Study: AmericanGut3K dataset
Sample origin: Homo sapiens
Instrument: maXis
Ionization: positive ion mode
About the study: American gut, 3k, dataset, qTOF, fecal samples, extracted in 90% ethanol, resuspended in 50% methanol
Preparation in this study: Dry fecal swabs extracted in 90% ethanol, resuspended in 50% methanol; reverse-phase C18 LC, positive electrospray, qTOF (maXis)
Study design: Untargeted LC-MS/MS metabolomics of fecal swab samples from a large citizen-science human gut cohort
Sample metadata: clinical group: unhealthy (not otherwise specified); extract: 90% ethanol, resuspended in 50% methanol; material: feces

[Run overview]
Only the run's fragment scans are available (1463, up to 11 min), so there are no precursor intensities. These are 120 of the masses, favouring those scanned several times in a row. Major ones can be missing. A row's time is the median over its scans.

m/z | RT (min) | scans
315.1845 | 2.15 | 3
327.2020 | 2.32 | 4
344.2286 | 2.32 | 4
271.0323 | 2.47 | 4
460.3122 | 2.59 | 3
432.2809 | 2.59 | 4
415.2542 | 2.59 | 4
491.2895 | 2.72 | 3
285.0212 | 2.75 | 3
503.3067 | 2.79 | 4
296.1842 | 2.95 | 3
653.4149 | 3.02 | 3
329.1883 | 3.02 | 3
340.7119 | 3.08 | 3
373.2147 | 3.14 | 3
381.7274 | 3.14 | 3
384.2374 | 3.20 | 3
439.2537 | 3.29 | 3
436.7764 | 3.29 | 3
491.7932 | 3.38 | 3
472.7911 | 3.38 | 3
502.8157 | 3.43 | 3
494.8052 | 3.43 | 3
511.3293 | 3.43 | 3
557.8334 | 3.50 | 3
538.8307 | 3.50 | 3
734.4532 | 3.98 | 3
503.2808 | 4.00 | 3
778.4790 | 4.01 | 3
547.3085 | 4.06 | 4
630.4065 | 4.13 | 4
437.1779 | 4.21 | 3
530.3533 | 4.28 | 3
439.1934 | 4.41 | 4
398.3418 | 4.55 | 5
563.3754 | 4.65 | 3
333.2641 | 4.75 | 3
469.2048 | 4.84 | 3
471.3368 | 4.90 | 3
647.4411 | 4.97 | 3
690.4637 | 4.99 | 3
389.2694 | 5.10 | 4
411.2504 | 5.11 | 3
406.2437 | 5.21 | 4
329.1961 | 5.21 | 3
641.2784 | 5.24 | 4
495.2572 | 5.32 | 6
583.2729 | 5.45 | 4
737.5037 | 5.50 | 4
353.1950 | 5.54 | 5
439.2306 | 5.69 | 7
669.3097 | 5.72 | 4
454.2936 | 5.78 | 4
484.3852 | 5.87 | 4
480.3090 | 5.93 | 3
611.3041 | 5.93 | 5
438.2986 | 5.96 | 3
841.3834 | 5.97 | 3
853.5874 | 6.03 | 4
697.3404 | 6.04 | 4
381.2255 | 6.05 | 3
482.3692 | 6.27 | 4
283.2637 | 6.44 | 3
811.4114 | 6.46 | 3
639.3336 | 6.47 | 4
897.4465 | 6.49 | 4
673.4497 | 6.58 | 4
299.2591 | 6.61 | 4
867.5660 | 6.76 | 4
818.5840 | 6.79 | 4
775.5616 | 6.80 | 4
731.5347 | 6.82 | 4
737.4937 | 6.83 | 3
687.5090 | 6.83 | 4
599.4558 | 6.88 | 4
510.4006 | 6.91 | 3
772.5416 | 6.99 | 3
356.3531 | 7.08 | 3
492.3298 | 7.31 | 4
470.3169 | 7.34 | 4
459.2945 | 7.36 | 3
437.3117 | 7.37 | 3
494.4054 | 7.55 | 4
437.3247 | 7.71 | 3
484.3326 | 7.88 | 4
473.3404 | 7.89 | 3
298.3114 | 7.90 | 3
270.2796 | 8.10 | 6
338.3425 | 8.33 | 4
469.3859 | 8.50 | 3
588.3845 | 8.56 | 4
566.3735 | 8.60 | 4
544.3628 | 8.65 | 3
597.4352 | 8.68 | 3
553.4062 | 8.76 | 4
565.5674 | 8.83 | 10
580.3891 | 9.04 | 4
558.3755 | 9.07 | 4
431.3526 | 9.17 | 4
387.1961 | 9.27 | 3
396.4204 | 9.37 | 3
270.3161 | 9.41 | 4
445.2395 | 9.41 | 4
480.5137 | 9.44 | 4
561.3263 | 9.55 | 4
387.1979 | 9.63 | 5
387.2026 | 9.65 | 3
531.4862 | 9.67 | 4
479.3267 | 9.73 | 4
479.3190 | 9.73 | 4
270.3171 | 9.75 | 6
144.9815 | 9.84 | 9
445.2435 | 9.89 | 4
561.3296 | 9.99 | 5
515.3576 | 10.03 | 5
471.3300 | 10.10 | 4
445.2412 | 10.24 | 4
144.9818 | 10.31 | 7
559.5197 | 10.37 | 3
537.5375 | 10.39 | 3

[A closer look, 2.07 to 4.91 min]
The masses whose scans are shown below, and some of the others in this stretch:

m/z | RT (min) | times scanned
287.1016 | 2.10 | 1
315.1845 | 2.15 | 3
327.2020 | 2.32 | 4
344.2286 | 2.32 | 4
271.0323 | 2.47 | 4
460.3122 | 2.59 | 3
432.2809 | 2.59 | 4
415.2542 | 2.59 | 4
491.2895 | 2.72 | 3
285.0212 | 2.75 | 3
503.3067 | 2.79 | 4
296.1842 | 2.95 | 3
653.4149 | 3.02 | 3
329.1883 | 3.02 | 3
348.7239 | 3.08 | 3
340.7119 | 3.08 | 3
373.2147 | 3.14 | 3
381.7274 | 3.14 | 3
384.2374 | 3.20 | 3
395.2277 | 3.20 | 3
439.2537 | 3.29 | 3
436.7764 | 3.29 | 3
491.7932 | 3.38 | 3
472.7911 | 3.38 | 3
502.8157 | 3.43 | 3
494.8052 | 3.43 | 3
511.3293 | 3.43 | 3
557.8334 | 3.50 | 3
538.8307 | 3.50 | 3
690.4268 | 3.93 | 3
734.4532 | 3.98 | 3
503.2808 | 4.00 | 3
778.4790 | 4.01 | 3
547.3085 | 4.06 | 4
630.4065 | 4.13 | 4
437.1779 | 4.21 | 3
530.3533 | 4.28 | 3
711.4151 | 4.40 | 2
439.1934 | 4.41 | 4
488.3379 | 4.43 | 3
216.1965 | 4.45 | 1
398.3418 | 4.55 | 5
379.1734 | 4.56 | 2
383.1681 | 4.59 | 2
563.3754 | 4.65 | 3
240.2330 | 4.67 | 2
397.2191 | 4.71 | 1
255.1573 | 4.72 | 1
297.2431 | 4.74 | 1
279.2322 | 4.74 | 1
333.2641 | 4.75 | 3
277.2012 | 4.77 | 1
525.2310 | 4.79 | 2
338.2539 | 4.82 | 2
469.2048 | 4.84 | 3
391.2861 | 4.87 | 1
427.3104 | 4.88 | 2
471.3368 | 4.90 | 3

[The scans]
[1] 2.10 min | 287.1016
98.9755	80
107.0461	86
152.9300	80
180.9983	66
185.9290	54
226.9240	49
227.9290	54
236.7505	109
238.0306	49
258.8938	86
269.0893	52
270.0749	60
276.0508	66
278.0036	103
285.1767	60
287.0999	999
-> Best ion formula, uncertain: C13H16N2NaO4+. Another ion of the same compound would help confirm this.

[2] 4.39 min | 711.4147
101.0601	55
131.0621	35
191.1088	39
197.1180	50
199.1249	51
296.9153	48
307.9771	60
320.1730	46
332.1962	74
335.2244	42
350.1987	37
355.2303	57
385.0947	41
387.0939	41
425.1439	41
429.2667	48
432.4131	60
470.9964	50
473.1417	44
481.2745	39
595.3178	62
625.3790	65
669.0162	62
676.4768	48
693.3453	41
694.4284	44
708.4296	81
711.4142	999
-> Best ion formula, uncertain: C32H64NaO15+. Another ion of the same compound would help confirm this.

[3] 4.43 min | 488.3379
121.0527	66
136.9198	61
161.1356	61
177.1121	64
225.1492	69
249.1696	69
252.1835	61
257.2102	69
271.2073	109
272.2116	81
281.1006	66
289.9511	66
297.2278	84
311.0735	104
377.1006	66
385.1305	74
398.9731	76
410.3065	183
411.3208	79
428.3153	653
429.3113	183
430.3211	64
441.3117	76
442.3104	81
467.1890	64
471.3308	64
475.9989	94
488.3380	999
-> Best ion formula, uncertain: C29H46NO5+. Estimated probability 0.76.
Fragment ions: m/z 488.3380 precursor; m/z 428.3153 C27H42NO3+ loss of C2H4O2; m/z 410.3065 C27H40NO2+ loss of C2H6O3; m/z 272.2116 C19H28O+•; m/z 257.2102 C15H29O3+; m/z 249.1696 C12H25O5+; m/z 225.1492 C13H21O3+; m/z 121.0527 C7H7NO+•

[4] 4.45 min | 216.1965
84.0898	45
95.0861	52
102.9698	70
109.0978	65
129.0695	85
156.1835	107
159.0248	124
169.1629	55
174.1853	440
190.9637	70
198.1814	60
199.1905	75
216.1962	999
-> Likely formula C12H25NO2 ([M+H]+, ion C12H26NO2+).

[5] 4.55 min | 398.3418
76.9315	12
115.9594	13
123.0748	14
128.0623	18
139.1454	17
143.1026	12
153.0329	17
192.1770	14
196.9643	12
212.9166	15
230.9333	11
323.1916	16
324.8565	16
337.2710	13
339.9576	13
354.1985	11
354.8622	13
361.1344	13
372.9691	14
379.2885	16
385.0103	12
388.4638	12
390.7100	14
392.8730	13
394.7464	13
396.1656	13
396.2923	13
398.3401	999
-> Best ion formula, uncertain: C27H44NO+.

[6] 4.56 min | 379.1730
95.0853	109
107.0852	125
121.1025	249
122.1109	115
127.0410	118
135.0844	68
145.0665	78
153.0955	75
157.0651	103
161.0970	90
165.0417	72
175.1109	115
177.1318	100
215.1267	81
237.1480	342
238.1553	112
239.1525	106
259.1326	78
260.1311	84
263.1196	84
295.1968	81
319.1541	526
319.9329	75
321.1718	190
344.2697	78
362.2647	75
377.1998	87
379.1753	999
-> By mass alone: 107.0852 C8H11+, 95.0853 C7H11+.

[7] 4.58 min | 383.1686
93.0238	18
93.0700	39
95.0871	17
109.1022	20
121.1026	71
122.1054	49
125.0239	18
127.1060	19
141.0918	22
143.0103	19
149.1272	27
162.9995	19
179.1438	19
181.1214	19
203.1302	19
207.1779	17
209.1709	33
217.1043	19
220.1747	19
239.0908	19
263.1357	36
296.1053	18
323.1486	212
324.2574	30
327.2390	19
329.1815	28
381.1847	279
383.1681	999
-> Best ion formula, uncertain: C17H28NaO8+. A better scan would help confirm this.

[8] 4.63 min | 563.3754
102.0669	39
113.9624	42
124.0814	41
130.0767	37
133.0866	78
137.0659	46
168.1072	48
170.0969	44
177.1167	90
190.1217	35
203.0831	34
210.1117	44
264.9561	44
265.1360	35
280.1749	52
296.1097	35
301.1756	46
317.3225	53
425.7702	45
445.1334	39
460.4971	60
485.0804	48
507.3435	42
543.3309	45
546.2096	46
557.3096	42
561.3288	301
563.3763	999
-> Best ion formula, uncertain: C27H56NaO10+. Another ion of the same compound would help confirm this.

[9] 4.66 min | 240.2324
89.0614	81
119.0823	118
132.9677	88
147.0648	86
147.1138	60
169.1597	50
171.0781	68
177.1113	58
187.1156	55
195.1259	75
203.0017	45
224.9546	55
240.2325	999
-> Best ion formula, uncertain: C15H30NO+. A better scan would help confirm this.

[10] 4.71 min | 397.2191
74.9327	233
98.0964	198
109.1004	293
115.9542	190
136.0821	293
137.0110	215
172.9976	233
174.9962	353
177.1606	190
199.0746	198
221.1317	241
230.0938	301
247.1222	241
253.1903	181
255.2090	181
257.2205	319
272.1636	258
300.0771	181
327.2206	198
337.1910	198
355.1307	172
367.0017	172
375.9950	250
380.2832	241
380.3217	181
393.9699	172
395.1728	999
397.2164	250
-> By mass alone: 109.1004 C8H13+, 98.0964 C6H12N+.

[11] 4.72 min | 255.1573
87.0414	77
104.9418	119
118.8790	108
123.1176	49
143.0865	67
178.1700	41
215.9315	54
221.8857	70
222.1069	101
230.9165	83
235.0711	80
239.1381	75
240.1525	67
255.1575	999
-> Best ion formula, uncertain: C14H23O4+. A better scan would help confirm this.

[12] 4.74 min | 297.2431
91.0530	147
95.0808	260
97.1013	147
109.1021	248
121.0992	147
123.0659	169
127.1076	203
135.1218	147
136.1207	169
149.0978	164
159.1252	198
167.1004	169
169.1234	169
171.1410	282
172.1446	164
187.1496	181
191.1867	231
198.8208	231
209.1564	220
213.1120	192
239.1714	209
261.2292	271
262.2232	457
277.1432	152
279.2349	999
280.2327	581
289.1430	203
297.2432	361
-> Best ion formula, uncertain: C18H33O3+. Much of the strong signal is not assigned to this ion.

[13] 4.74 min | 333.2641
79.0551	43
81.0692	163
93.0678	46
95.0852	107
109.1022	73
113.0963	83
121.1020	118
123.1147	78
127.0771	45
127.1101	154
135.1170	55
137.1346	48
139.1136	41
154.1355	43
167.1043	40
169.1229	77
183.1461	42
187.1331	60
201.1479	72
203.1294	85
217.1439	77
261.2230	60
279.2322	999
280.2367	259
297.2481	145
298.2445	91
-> Likely formula C18H36O5 ([M+H]+, ion C18H37O5+). A better scan would help confirm this. Estimated probability 0.76.
Fragment ions: m/z 279.2322 C18H31O2+ loss of 3 H2O; m/z 217.1439 C11H21O4+; m/z 201.1479 C11H21O3+; m/z 187.1331 C10H19O3+; m/z 169.1229 C10H17O2+; m/z 135.1170 C10H15+; m/z 113.0963 C7H13O+; m/z 95.0852 C7H11+; m/z 81.0692 C6H9+; m/z 79.0551 C6H7+

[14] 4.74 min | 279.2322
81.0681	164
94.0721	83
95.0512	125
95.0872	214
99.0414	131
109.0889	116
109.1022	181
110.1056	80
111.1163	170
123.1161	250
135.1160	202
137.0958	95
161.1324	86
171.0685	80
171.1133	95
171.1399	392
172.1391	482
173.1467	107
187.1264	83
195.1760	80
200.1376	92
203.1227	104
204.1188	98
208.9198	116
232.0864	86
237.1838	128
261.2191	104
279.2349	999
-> Mass differences fit C3H6 to 237.1838. By mass alone: 161.1324 C12H17+, 135.1160 C10H15+, 123.1161 C9H15+, 111.1163 C8H15+.

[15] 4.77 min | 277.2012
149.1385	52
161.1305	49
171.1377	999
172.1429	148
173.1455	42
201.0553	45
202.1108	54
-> Best ion formula, uncertain: C14H29O5+. A better scan would help confirm this. Estimated probability 0.79.
Fragment ions: m/z 171.1377 C10H19O2+

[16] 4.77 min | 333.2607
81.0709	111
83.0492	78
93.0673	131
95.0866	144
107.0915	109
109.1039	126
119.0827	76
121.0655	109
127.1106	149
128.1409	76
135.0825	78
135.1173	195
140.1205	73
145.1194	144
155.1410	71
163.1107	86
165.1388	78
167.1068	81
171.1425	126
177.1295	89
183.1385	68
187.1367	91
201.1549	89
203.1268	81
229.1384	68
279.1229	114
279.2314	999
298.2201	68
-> By mass alone: 165.1388 C10H17N2+, 135.1173 C10H15+, 121.0655 C8H9O+, 83.0492 C5H7O+.

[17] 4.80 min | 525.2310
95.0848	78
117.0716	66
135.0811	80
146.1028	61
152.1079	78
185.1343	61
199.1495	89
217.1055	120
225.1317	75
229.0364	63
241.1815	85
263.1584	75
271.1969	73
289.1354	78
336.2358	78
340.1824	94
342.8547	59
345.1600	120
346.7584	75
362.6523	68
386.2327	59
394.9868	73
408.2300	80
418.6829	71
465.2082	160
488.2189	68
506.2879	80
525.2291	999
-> Best ion formula, uncertain: C24H38NaO11+. A better scan would help confirm this.

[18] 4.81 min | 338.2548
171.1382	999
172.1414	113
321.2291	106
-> Best ion formula, uncertain: C16H36NO6+. Another ion of the same compound would help confirm this. Estimated probability 0.86.
Fragment ions: m/z 171.1382 C10H19O2+

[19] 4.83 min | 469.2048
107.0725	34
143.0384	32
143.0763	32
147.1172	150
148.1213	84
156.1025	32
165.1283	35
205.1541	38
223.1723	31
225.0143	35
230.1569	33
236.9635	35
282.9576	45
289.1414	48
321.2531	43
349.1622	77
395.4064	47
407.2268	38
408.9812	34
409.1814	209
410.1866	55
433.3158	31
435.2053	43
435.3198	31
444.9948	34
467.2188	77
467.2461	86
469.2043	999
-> Best ion formula, uncertain: C21H34NaO10+.

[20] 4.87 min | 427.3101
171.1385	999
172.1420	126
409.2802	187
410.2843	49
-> By mass alone: 171.1385 C10H19O2+. Candidate ion formulas, none certain: C22H43N4O2S+, score 0.24.

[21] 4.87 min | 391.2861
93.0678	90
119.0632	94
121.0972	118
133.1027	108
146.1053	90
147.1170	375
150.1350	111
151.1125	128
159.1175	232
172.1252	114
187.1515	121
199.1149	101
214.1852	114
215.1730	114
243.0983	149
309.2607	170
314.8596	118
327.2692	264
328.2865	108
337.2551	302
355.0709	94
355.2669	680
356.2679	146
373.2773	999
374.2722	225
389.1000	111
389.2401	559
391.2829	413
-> Ion formula C24H39O4+; adduct and structure open. A better scan would help confirm this.

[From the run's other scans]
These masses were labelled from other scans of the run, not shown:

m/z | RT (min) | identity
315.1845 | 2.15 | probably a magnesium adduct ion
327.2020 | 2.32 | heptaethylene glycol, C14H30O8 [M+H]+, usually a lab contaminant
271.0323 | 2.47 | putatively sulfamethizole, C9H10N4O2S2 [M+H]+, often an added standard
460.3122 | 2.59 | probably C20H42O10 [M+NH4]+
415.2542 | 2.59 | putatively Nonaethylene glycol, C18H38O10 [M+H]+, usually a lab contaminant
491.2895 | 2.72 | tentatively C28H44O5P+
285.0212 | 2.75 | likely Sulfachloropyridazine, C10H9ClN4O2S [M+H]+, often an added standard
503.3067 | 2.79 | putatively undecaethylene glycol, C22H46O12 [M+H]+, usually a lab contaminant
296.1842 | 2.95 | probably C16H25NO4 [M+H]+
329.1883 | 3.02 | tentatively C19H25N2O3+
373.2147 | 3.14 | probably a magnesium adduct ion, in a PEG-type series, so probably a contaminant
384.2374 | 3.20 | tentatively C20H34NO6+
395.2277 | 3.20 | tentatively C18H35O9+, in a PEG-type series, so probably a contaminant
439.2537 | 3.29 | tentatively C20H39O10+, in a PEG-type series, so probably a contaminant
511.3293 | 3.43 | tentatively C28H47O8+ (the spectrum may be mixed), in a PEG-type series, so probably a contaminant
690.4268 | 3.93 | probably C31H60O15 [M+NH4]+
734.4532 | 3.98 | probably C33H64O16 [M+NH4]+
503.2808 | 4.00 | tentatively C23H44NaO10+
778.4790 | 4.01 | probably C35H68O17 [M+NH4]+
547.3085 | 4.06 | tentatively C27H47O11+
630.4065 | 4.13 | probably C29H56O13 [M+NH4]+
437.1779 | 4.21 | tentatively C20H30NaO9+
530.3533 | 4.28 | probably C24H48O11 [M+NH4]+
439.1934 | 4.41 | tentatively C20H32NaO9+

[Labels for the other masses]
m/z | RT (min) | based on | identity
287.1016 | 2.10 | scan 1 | tentatively C13H16N2NaO4+
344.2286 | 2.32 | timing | probably [M+NH4]+ of the molecule that gives 327.2020 (heptaethylene glycol), usually a lab contaminant
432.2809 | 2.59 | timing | probably [M+NH4]+ of the molecule that gives 415.2542 (putatively Nonaethylene glycol), usually a lab contaminant
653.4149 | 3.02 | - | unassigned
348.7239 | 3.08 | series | probably an ethoxylated polymer, in a series with steps of C2H4O
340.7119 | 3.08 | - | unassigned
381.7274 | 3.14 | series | probably an ethoxylated polymer, in a series with steps of C2H4O
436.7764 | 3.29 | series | probably an ethoxylated polymer, in a series with steps of C2H4O
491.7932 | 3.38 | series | probably an ethoxylated polymer, in a series with steps of C2H4O
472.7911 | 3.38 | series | probably an ethoxylated polymer, in a series with steps of C2H4O
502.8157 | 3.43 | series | probably an ethoxylated polymer, in a series with steps of C2H4O
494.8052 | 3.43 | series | probably an ethoxylated polymer, in a series with steps of C2H4O
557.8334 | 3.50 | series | probably an ethoxylated polymer, in a series with steps of C2H4O
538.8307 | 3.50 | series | probably an ethoxylated polymer, in a series with steps of C2H4O
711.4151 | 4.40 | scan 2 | tentatively C32H64NaO15+
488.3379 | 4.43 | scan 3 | tentatively C29H46NO5+
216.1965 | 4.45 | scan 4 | probably C12H25NO2 [M+H]+
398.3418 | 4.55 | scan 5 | tentatively C27H44NO+
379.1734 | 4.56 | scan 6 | unassigned
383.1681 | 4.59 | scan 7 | tentatively C17H28NaO8+
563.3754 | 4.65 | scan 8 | tentatively C27H56NaO10+
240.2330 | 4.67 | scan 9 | tentatively C15H30NO+
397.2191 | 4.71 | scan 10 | unassigned
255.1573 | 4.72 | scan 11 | tentatively C14H23O4+
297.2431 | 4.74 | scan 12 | tentatively C18H33O3+ (the spectrum may be mixed)
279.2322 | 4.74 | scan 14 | unassigned
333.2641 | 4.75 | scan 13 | probably C18H36O5 [M+H]+
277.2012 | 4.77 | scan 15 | tentatively C14H29O5+
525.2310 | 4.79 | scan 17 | tentatively C24H38NaO11+
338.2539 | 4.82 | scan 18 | tentatively C16H36NO6+
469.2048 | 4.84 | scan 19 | tentatively C21H34NaO10+
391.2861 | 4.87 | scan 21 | probably C24H39O4+
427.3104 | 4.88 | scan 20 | unassigned
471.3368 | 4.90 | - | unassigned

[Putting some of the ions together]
- At 2.32 min, 2 masses probably come from one molecule, heptaethylene glycol (C14H30O8), usually a lab contaminant: 327.2020 [M+H]+ and 344.2286 [M+NH4]+.
- At 2.59 min, 2 masses probably come from one molecule, putatively Nonaethylene glycol (C18H38O10), usually a lab contaminant: 415.2542 [M+H]+ and 432.2809 [M+NH4]+.